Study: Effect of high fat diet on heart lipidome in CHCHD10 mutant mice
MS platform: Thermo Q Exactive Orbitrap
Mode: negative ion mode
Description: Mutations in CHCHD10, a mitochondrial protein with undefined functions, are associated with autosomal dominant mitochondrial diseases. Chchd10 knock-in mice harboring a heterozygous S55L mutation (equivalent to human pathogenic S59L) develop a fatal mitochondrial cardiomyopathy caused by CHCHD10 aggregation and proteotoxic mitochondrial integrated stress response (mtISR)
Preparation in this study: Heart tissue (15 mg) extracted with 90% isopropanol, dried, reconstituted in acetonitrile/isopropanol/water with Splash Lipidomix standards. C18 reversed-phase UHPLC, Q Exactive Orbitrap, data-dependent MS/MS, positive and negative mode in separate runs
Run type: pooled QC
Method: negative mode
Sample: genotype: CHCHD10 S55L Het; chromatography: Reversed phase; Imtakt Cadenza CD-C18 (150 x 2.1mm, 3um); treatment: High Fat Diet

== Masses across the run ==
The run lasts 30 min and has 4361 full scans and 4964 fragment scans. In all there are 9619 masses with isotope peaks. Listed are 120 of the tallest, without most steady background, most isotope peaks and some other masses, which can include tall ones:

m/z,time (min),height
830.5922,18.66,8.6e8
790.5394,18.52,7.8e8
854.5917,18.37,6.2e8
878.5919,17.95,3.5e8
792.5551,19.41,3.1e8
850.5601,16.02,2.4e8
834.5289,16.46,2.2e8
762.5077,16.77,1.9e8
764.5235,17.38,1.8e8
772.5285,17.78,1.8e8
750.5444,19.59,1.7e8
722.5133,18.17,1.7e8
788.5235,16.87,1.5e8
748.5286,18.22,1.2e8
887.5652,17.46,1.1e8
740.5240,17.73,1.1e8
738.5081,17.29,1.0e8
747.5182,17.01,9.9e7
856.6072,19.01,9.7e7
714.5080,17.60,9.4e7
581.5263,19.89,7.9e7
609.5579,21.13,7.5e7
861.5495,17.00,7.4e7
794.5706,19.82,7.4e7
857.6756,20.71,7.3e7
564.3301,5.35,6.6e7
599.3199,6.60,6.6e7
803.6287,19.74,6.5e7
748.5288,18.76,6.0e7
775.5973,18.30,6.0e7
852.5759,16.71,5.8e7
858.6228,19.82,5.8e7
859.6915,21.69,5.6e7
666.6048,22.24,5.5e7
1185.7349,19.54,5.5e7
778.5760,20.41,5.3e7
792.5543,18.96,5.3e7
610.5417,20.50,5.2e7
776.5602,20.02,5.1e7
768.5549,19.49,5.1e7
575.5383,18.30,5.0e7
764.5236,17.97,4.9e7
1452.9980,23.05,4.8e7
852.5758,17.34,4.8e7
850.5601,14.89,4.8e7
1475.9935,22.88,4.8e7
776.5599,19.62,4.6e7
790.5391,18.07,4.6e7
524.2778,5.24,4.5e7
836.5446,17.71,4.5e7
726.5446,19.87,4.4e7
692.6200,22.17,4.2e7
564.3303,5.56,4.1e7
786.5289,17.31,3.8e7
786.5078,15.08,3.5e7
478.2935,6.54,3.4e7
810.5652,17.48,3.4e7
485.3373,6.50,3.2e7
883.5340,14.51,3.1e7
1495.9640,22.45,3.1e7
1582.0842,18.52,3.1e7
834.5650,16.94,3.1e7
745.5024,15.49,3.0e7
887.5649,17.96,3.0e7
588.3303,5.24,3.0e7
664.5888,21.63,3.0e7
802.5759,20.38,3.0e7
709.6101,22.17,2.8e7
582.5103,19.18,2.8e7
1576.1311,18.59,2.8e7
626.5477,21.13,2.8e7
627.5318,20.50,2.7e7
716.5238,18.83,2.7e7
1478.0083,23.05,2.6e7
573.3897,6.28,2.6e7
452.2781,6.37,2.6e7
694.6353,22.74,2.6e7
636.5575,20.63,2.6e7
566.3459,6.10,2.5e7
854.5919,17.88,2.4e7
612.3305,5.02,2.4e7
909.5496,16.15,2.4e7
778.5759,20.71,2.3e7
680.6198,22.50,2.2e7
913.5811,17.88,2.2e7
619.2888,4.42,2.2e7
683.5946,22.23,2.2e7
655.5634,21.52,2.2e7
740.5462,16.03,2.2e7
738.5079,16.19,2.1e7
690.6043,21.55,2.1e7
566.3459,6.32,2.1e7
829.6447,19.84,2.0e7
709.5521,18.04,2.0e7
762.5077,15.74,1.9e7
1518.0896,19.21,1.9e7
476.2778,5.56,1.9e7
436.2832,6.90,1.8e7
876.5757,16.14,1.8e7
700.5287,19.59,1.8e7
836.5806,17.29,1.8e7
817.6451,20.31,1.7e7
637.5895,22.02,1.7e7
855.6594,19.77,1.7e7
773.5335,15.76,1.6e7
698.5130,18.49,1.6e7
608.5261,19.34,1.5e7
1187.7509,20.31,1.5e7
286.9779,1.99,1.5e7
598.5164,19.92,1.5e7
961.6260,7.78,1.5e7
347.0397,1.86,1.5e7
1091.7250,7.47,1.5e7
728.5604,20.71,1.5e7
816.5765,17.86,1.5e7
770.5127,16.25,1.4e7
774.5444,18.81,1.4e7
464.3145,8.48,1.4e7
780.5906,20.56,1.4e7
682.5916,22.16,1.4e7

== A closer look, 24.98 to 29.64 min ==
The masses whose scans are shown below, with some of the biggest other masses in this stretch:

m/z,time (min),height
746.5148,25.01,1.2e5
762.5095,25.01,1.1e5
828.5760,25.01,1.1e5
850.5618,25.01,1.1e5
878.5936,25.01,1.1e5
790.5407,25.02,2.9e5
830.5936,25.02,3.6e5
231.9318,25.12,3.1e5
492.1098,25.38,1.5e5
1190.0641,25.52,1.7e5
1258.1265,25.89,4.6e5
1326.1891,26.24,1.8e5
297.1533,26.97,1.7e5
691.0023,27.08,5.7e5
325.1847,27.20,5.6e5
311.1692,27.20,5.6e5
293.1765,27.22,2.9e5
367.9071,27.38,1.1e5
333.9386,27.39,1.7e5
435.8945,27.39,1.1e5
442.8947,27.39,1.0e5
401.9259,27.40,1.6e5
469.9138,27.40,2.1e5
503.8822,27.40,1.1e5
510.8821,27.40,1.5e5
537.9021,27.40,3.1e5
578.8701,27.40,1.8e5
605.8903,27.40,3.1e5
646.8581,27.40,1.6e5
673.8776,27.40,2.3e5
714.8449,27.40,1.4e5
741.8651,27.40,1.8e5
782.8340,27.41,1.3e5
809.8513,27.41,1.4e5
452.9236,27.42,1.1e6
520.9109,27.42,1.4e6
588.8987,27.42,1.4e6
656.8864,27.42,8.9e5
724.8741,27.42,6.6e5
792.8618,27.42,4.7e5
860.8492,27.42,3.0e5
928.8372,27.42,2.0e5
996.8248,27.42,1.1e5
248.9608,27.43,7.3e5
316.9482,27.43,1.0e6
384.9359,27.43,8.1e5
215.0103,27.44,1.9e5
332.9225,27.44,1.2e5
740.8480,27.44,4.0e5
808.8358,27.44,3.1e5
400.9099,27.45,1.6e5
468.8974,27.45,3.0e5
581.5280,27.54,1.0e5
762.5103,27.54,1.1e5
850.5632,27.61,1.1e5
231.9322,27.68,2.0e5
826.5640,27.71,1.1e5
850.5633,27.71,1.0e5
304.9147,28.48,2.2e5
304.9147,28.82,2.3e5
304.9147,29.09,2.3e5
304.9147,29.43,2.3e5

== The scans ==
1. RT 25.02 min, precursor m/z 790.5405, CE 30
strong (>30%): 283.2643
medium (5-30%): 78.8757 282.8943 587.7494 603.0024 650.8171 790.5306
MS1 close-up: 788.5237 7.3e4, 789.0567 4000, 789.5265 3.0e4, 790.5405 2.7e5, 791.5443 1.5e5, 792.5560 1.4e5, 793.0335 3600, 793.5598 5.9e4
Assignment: Best ion formula, uncertain: C45H77NO8P-.

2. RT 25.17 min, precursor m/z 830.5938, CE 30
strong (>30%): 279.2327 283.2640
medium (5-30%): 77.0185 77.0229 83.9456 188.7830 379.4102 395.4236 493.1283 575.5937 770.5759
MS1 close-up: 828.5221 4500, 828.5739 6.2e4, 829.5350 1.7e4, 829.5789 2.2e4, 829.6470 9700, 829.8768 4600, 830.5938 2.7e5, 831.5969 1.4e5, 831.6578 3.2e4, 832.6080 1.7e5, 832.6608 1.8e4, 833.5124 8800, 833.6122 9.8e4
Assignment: Likely formula C44H84NO8P ([M+HCOO]-, ion C45H85NO10P-). Likely class: Glycerophospholipids. This scan alone may not settle the call.
Assigned peaks: 283.2640 C18H35O2-; 279.2327 C18H31O2-

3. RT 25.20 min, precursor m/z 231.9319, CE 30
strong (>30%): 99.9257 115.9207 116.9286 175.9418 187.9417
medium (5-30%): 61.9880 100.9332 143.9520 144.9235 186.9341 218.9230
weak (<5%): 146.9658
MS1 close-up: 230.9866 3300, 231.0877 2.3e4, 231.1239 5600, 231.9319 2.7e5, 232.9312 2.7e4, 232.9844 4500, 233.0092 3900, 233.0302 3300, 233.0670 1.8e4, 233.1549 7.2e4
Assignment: Reads as inorganic or metal-containing ion.

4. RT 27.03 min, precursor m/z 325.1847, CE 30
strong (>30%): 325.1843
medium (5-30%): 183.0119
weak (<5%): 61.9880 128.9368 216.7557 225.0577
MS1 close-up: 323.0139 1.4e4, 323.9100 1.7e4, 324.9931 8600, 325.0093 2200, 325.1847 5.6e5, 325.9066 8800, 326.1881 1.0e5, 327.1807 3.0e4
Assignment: Ion formula C18H29O3S-; adduct and structure open. Likely class: Benzene and substituted derivatives.
Assigned peaks: 325.1843 C18H29O3S- precursor; 183.0119 C8H7O3S-

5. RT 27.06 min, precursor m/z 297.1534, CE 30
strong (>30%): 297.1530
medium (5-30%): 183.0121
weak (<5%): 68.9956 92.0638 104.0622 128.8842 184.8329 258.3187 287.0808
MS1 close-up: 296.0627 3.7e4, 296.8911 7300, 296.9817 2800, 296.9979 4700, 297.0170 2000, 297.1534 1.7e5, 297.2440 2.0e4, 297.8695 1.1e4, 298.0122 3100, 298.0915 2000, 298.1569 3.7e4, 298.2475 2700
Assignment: Likely formula C16H26O3S ([M-H]-, ion C16H25O3S-). Likely class: Benzene and substituted derivatives. This scan alone may not settle the call.
Possible structures for C16H26O3S [M-H]- (probability): 4-decan-3-ylbenzenesulfonic acid, CCCCCCCC(CC)c1ccc(S(=O)(=O)O)cc1, p=0.17; 4-decan-2-ylbenzenesulfonic acid, CCCCCCCCC(C)c1ccc(S(=O)(=O)O)cc1, p=0.06; 4-decylbenzenesulfonic acid, CCCCCCCCCCc1ccc(S(=O)(=O)O)cc1, p=0.04; 4-decan-5-ylbenzenesulfonic acid, CCCCCC(CCCC)c1ccc(S(=O)(=O)O)cc1, p=0.04; C10-LAS, CCCCCCC(CCC)c1ccc(S(=O)(=O)O)cc1, p=0.03; not listed, p=0.66
Assigned peaks: 297.1530 C16H25O3S- precursor; 183.0121 C8H7O3S-; 104.0622 C8H8-•; 92.0638 C7H8-•

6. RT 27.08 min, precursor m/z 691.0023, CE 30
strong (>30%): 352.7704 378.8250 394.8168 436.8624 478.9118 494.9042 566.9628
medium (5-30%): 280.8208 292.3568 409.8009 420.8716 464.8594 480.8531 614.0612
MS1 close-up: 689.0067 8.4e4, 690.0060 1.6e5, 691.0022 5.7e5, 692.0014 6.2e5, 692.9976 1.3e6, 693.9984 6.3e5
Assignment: Reads as inorganic or metal-containing ion.

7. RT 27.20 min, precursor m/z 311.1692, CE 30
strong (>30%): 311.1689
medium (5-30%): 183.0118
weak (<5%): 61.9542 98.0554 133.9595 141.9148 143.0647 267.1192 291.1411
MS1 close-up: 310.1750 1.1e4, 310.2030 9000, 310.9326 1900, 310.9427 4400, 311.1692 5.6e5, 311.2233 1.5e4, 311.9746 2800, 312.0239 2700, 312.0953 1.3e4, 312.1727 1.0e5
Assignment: Likely formula C17H28O3S ([M-H]-, ion C17H27O3S-). This scan alone may not settle the call.
Possible structures for C17H28O3S [M-H]- (probability): C11-LAS, CCCCCCC(CCCC)c1ccc(S(=O)(=O)O)cc1, p=0.28; 4-undecan-3-ylbenzenesulfonic acid, CCCCCCCCC(CC)c1ccc(S(=O)(=O)O)cc1, p=0.12; 4-undecylbenzenesulfonic acid, CCCCCCCCCCCc1ccc(S(=O)(=O)O)cc1, p=0.03; not listed, p=0.57
Assigned peaks: 311.1689 C17H27O3S- precursor; 183.0118 C8H7O3S-

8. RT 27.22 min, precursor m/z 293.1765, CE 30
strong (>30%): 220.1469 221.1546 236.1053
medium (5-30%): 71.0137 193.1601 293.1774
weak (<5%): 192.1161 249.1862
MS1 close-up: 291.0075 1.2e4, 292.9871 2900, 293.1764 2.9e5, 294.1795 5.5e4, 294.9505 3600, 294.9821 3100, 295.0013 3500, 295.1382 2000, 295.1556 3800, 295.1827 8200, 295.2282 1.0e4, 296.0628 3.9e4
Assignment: Likely CC(C)(C)C1=CC(O)(CCC(=O)O)C=C(C(C)(C)C)C1=O or a close isomer (C17H26O4, [M-H]-). Likely class: Prenol lipids.
Possible structures for C17H26O4 [M-H]- (probability): CC(C)(C)C1=CC(O)(CCC(=O)O)C=C(C(C)(C)C)C1=O, p=0.46; not listed, p=0.54
Assigned peaks: 293.1774 C17H25O4- precursor; 236.1053 C13H16O4-•; 221.1546 C14H21O2- (C3H4O2 lost); 220.1469 C14H20O2-•; 193.1601 C13H21O-; 71.0137 C3H3O2-

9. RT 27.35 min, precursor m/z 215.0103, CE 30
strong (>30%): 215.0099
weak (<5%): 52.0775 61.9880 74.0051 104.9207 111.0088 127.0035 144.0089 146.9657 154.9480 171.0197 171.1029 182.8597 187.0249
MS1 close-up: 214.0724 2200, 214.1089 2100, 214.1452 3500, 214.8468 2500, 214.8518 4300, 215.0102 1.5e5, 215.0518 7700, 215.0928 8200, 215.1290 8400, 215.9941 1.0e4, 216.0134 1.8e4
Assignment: Reads as inorganic or metal-containing ion. This scan alone may not settle the call.

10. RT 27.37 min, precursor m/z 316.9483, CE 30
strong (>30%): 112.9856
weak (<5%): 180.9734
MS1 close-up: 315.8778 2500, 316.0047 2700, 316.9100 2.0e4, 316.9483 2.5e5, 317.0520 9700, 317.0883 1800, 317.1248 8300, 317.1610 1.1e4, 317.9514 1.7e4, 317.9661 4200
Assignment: Reads as inorganic or metal-containing ion.

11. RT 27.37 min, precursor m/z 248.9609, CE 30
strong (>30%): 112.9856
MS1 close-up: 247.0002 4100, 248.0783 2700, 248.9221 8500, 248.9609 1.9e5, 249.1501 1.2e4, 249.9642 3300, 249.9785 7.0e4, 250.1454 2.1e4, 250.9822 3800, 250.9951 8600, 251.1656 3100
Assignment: Reads as inorganic or metal-containing ion.

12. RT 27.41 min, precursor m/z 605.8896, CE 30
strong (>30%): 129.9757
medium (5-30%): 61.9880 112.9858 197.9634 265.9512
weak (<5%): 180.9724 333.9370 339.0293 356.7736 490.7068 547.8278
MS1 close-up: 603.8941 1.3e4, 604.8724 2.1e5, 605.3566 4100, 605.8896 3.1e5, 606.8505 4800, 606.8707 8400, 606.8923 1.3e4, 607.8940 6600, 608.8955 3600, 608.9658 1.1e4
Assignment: Reads as inorganic or metal-containing ion.

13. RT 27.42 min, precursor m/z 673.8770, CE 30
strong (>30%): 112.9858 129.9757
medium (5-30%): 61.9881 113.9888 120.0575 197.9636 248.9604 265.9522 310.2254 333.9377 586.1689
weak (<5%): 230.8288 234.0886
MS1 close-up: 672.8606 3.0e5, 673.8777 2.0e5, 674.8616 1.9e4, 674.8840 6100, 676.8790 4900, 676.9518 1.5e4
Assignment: Reads as inorganic or metal-containing ion.

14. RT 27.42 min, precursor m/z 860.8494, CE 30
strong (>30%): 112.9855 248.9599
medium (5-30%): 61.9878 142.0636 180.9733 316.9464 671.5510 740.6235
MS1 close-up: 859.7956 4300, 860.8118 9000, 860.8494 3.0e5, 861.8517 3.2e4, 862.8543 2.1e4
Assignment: Reads as salt cluster ion (C13H9O22F6Na10-).

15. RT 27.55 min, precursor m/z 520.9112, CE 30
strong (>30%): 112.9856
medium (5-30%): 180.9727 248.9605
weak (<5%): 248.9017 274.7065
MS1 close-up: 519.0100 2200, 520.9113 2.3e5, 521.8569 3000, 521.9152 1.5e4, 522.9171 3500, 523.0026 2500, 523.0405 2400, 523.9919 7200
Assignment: Reads as inorganic or metal-containing ion.

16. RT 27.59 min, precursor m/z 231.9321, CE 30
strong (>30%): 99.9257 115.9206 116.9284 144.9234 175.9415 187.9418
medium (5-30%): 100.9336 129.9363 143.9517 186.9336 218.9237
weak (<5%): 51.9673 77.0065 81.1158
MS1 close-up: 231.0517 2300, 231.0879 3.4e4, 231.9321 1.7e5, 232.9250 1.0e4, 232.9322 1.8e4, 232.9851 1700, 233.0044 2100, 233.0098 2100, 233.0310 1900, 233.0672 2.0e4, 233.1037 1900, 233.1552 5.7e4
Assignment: Reads as inorganic or metal-containing ion.

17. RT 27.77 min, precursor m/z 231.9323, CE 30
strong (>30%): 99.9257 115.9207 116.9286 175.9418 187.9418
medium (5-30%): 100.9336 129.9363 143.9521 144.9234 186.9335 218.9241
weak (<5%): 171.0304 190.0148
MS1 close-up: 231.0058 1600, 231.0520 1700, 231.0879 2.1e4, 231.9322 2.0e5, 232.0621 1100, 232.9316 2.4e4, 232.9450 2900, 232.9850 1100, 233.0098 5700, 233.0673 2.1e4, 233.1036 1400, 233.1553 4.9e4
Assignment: Reads as inorganic or metal-containing ion.

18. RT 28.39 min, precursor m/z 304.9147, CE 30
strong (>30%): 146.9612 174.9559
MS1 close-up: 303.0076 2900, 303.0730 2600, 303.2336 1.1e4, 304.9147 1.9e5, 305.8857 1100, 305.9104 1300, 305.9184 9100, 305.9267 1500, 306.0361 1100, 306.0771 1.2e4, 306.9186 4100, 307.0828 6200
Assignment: Reads as inorganic or metal-containing ion. This scan alone may not settle the call.

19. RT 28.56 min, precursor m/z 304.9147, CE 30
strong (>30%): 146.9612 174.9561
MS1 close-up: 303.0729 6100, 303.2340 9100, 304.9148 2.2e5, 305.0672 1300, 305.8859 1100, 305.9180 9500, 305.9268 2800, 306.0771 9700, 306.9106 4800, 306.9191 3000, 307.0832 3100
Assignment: Reads as inorganic or metal-containing ion.

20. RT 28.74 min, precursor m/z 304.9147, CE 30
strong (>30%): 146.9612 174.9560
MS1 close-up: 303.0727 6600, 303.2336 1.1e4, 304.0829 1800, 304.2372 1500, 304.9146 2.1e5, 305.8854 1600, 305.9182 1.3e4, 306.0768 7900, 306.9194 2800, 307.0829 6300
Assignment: Reads as inorganic or metal-containing ion.

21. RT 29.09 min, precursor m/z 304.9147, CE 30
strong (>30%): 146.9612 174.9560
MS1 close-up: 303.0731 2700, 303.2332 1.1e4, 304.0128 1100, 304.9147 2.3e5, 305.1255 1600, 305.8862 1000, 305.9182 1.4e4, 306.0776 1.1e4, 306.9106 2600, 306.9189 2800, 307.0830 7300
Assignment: Reads as inorganic or metal-containing ion. This scan alone may not settle the call.

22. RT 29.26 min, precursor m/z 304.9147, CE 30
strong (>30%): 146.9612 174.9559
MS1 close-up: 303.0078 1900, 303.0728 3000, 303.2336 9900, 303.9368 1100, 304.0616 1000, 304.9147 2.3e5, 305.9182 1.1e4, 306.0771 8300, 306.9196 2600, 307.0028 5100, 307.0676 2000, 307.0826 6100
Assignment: Reads as inorganic or metal-containing ion.

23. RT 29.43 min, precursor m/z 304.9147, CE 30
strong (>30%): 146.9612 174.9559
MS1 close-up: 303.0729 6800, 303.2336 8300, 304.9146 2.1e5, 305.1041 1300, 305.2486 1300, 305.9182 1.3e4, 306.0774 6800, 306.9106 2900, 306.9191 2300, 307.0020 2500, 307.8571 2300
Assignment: Reads as inorganic or metal-containing ion.

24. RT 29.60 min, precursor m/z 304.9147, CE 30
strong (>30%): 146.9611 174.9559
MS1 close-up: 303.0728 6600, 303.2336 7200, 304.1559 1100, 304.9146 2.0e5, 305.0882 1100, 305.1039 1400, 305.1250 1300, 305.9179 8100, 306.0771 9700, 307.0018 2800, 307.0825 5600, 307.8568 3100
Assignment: Reads as inorganic or metal-containing ion.

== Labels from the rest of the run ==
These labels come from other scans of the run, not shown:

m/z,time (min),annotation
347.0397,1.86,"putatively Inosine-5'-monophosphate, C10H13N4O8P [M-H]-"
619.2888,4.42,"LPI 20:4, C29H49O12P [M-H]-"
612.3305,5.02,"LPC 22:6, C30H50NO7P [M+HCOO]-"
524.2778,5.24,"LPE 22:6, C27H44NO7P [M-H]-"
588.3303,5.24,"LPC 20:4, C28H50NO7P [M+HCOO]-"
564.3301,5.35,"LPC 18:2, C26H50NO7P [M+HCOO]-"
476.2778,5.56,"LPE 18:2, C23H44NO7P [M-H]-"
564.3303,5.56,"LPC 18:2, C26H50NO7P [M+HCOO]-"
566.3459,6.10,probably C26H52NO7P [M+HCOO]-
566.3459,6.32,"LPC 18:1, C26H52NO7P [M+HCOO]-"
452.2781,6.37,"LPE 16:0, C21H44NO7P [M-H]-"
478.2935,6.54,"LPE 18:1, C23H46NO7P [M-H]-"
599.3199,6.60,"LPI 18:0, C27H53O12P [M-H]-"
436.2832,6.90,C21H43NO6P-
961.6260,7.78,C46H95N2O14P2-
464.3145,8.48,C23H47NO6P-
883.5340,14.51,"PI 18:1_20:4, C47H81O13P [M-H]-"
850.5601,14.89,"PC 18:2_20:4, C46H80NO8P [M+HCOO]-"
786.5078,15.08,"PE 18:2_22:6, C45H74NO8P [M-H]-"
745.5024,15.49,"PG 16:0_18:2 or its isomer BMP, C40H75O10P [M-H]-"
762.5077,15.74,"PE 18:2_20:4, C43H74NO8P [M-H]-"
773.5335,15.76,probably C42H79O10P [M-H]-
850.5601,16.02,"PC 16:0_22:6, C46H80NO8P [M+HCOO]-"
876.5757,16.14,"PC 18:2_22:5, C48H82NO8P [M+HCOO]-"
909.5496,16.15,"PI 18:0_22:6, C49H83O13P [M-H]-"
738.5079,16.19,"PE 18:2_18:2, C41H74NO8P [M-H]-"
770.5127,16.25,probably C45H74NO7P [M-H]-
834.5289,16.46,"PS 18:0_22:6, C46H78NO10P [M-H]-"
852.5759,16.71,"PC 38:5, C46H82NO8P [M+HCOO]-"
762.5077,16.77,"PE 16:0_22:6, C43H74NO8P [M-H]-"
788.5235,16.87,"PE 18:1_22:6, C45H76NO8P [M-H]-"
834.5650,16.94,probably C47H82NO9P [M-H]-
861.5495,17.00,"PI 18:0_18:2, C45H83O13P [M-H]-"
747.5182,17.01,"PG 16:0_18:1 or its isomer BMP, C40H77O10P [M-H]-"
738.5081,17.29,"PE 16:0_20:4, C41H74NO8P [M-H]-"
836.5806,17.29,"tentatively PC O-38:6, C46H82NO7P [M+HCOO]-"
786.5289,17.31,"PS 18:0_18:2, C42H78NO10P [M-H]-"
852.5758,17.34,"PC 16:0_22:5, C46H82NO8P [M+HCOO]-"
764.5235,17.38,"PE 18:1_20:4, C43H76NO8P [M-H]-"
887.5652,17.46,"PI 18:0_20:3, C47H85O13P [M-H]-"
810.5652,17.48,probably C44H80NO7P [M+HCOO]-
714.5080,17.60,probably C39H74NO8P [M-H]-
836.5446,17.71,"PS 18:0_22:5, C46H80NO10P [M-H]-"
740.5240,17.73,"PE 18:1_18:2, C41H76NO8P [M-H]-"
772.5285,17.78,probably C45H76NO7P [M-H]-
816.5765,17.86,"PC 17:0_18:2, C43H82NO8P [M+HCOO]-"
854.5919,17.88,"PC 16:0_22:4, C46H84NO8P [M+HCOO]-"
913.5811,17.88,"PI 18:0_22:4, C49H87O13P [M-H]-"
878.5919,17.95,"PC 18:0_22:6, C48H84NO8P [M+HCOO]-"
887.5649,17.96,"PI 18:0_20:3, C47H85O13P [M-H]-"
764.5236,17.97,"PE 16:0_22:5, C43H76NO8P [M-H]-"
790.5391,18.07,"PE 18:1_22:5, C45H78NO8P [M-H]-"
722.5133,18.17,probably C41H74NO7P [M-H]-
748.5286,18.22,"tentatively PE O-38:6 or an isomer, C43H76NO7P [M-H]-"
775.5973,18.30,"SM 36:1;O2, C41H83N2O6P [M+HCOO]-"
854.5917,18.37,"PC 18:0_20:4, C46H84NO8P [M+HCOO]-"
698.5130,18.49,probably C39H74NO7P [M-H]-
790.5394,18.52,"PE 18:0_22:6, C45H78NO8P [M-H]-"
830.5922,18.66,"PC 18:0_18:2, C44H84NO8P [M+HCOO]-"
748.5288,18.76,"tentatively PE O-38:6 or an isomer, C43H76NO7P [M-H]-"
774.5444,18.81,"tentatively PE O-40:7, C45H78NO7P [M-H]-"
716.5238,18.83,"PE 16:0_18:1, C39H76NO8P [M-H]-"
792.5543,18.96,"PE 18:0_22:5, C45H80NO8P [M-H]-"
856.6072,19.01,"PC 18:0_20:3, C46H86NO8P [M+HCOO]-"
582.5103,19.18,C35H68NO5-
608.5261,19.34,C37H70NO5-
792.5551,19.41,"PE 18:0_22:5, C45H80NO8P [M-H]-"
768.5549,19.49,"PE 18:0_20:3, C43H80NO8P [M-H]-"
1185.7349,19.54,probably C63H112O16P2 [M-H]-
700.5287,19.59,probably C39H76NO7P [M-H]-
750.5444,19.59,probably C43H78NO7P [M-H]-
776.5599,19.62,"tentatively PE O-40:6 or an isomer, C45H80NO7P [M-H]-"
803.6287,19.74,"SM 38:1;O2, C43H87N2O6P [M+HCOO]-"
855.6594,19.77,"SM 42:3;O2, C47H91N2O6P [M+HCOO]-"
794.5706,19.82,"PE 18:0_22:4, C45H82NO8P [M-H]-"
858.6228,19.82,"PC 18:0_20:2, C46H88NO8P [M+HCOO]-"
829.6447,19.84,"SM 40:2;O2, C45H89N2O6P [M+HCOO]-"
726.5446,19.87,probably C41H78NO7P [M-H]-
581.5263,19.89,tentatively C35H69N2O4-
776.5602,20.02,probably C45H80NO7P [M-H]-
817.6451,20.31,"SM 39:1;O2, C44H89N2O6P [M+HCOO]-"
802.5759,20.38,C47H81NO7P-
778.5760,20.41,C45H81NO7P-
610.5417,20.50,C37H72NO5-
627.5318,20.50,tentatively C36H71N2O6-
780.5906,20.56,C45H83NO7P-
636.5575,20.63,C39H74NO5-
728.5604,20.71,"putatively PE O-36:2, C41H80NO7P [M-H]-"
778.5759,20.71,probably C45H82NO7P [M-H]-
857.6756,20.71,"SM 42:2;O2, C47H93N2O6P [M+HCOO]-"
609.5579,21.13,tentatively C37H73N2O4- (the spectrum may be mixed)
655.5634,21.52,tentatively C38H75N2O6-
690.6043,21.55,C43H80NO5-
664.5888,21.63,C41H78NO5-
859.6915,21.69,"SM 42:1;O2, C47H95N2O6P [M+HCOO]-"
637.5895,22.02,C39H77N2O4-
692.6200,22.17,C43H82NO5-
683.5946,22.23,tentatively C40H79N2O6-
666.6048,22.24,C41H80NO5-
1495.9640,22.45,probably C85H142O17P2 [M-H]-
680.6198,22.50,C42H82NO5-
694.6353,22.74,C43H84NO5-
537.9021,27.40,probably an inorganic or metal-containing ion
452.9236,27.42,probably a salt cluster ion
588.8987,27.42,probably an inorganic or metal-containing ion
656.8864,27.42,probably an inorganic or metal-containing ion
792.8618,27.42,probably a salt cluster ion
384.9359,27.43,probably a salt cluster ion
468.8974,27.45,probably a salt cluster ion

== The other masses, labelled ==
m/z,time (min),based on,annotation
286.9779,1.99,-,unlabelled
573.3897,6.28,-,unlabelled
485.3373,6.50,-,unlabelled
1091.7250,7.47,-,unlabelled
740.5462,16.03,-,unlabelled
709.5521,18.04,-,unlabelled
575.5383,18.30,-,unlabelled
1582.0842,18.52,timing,probably [2M-H]- of the molecule that gives 790.5394 (PE 18:0_22:6)
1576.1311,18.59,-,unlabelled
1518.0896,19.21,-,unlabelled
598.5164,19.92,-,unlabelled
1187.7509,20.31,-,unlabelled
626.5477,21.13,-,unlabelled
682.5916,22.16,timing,probably [M+Cl]- of the molecule that gives 692.6200 (C42H81NO3)
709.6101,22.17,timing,probably [M+NO3]- of the molecule that gives 692.6200 (C42H81NO3)
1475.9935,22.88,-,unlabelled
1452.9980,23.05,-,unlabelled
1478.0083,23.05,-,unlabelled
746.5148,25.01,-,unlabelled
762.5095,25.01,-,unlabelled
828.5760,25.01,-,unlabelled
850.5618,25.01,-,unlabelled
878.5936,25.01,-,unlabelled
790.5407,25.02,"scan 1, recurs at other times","tentatively C45H77NO8P- (perhaps background, or a peak's tail)"
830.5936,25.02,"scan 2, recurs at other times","probably C44H84NO8P [M+HCOO]- (perhaps background, or a peak's tail)"
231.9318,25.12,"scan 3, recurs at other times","probably an inorganic or metal-containing ion (perhaps background, or a peak's tail)"
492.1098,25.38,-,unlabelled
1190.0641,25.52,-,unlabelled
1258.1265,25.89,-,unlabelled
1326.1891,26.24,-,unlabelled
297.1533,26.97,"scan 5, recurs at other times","probably C16H26O3S [M-H]- (perhaps background, or a peak's tail)"
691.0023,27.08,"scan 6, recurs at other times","probably an inorganic or metal-containing ion (perhaps background, or a peak's tail)"
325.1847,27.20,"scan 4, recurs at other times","C18H29O3S- (perhaps background, or a peak's tail)"
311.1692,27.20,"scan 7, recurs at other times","probably C17H28O3S [M-H]- (perhaps background, or a peak's tail)"
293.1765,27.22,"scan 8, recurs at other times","likely CC(C)(C)C1=CC(O)(CCC(=O)O)C=C(C(C)(C)C)C1=O or an isomer, C17H26O4 [M-H]-, usually a lab contaminant (perhaps background, or a peak's tail)"
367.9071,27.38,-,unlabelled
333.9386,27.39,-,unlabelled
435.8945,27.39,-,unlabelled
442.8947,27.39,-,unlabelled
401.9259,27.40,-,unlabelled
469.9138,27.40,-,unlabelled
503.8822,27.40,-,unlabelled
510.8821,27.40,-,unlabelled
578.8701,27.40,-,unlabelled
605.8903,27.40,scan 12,probably an inorganic or metal-containing ion
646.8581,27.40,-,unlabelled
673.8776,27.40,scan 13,probably an inorganic or metal-containing ion
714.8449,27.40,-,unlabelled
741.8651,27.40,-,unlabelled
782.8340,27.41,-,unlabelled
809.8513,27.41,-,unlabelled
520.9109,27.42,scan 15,probably an inorganic or metal-containing ion
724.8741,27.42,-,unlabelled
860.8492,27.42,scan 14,probably a salt cluster ion
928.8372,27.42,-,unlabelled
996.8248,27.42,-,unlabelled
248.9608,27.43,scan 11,probably an inorganic or metal-containing ion
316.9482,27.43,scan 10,probably an inorganic or metal-containing ion
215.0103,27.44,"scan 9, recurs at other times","probably an inorganic or metal-containing ion (perhaps background, or a peak's tail)"
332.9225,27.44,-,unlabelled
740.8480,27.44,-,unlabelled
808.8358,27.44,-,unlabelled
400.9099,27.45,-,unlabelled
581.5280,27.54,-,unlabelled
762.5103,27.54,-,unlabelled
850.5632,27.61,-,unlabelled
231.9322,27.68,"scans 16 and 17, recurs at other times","probably an inorganic or metal-containing ion (perhaps background, or a peak's tail)"
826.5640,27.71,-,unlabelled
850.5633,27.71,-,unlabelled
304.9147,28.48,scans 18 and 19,probably an inorganic or metal-containing ion
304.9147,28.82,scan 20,probably an inorganic or metal-containing ion
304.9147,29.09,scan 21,probably an inorganic or metal-containing ion
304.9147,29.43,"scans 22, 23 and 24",probably an inorganic or metal-containing ion

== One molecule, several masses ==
- At 18.52 min, 2 masses probably come from one molecule, PE 18:0_22:6 (C45H78NO8P): 790.5394 [M-H]- and 1582.0842 [2M-H]-.
- At 22.17 min, 3 masses probably come from one molecule, C42H81NO3: 692.6200 [M+HCOO]-, 682.5916 [M+Cl]- and 709.6101 [M+NO3]-.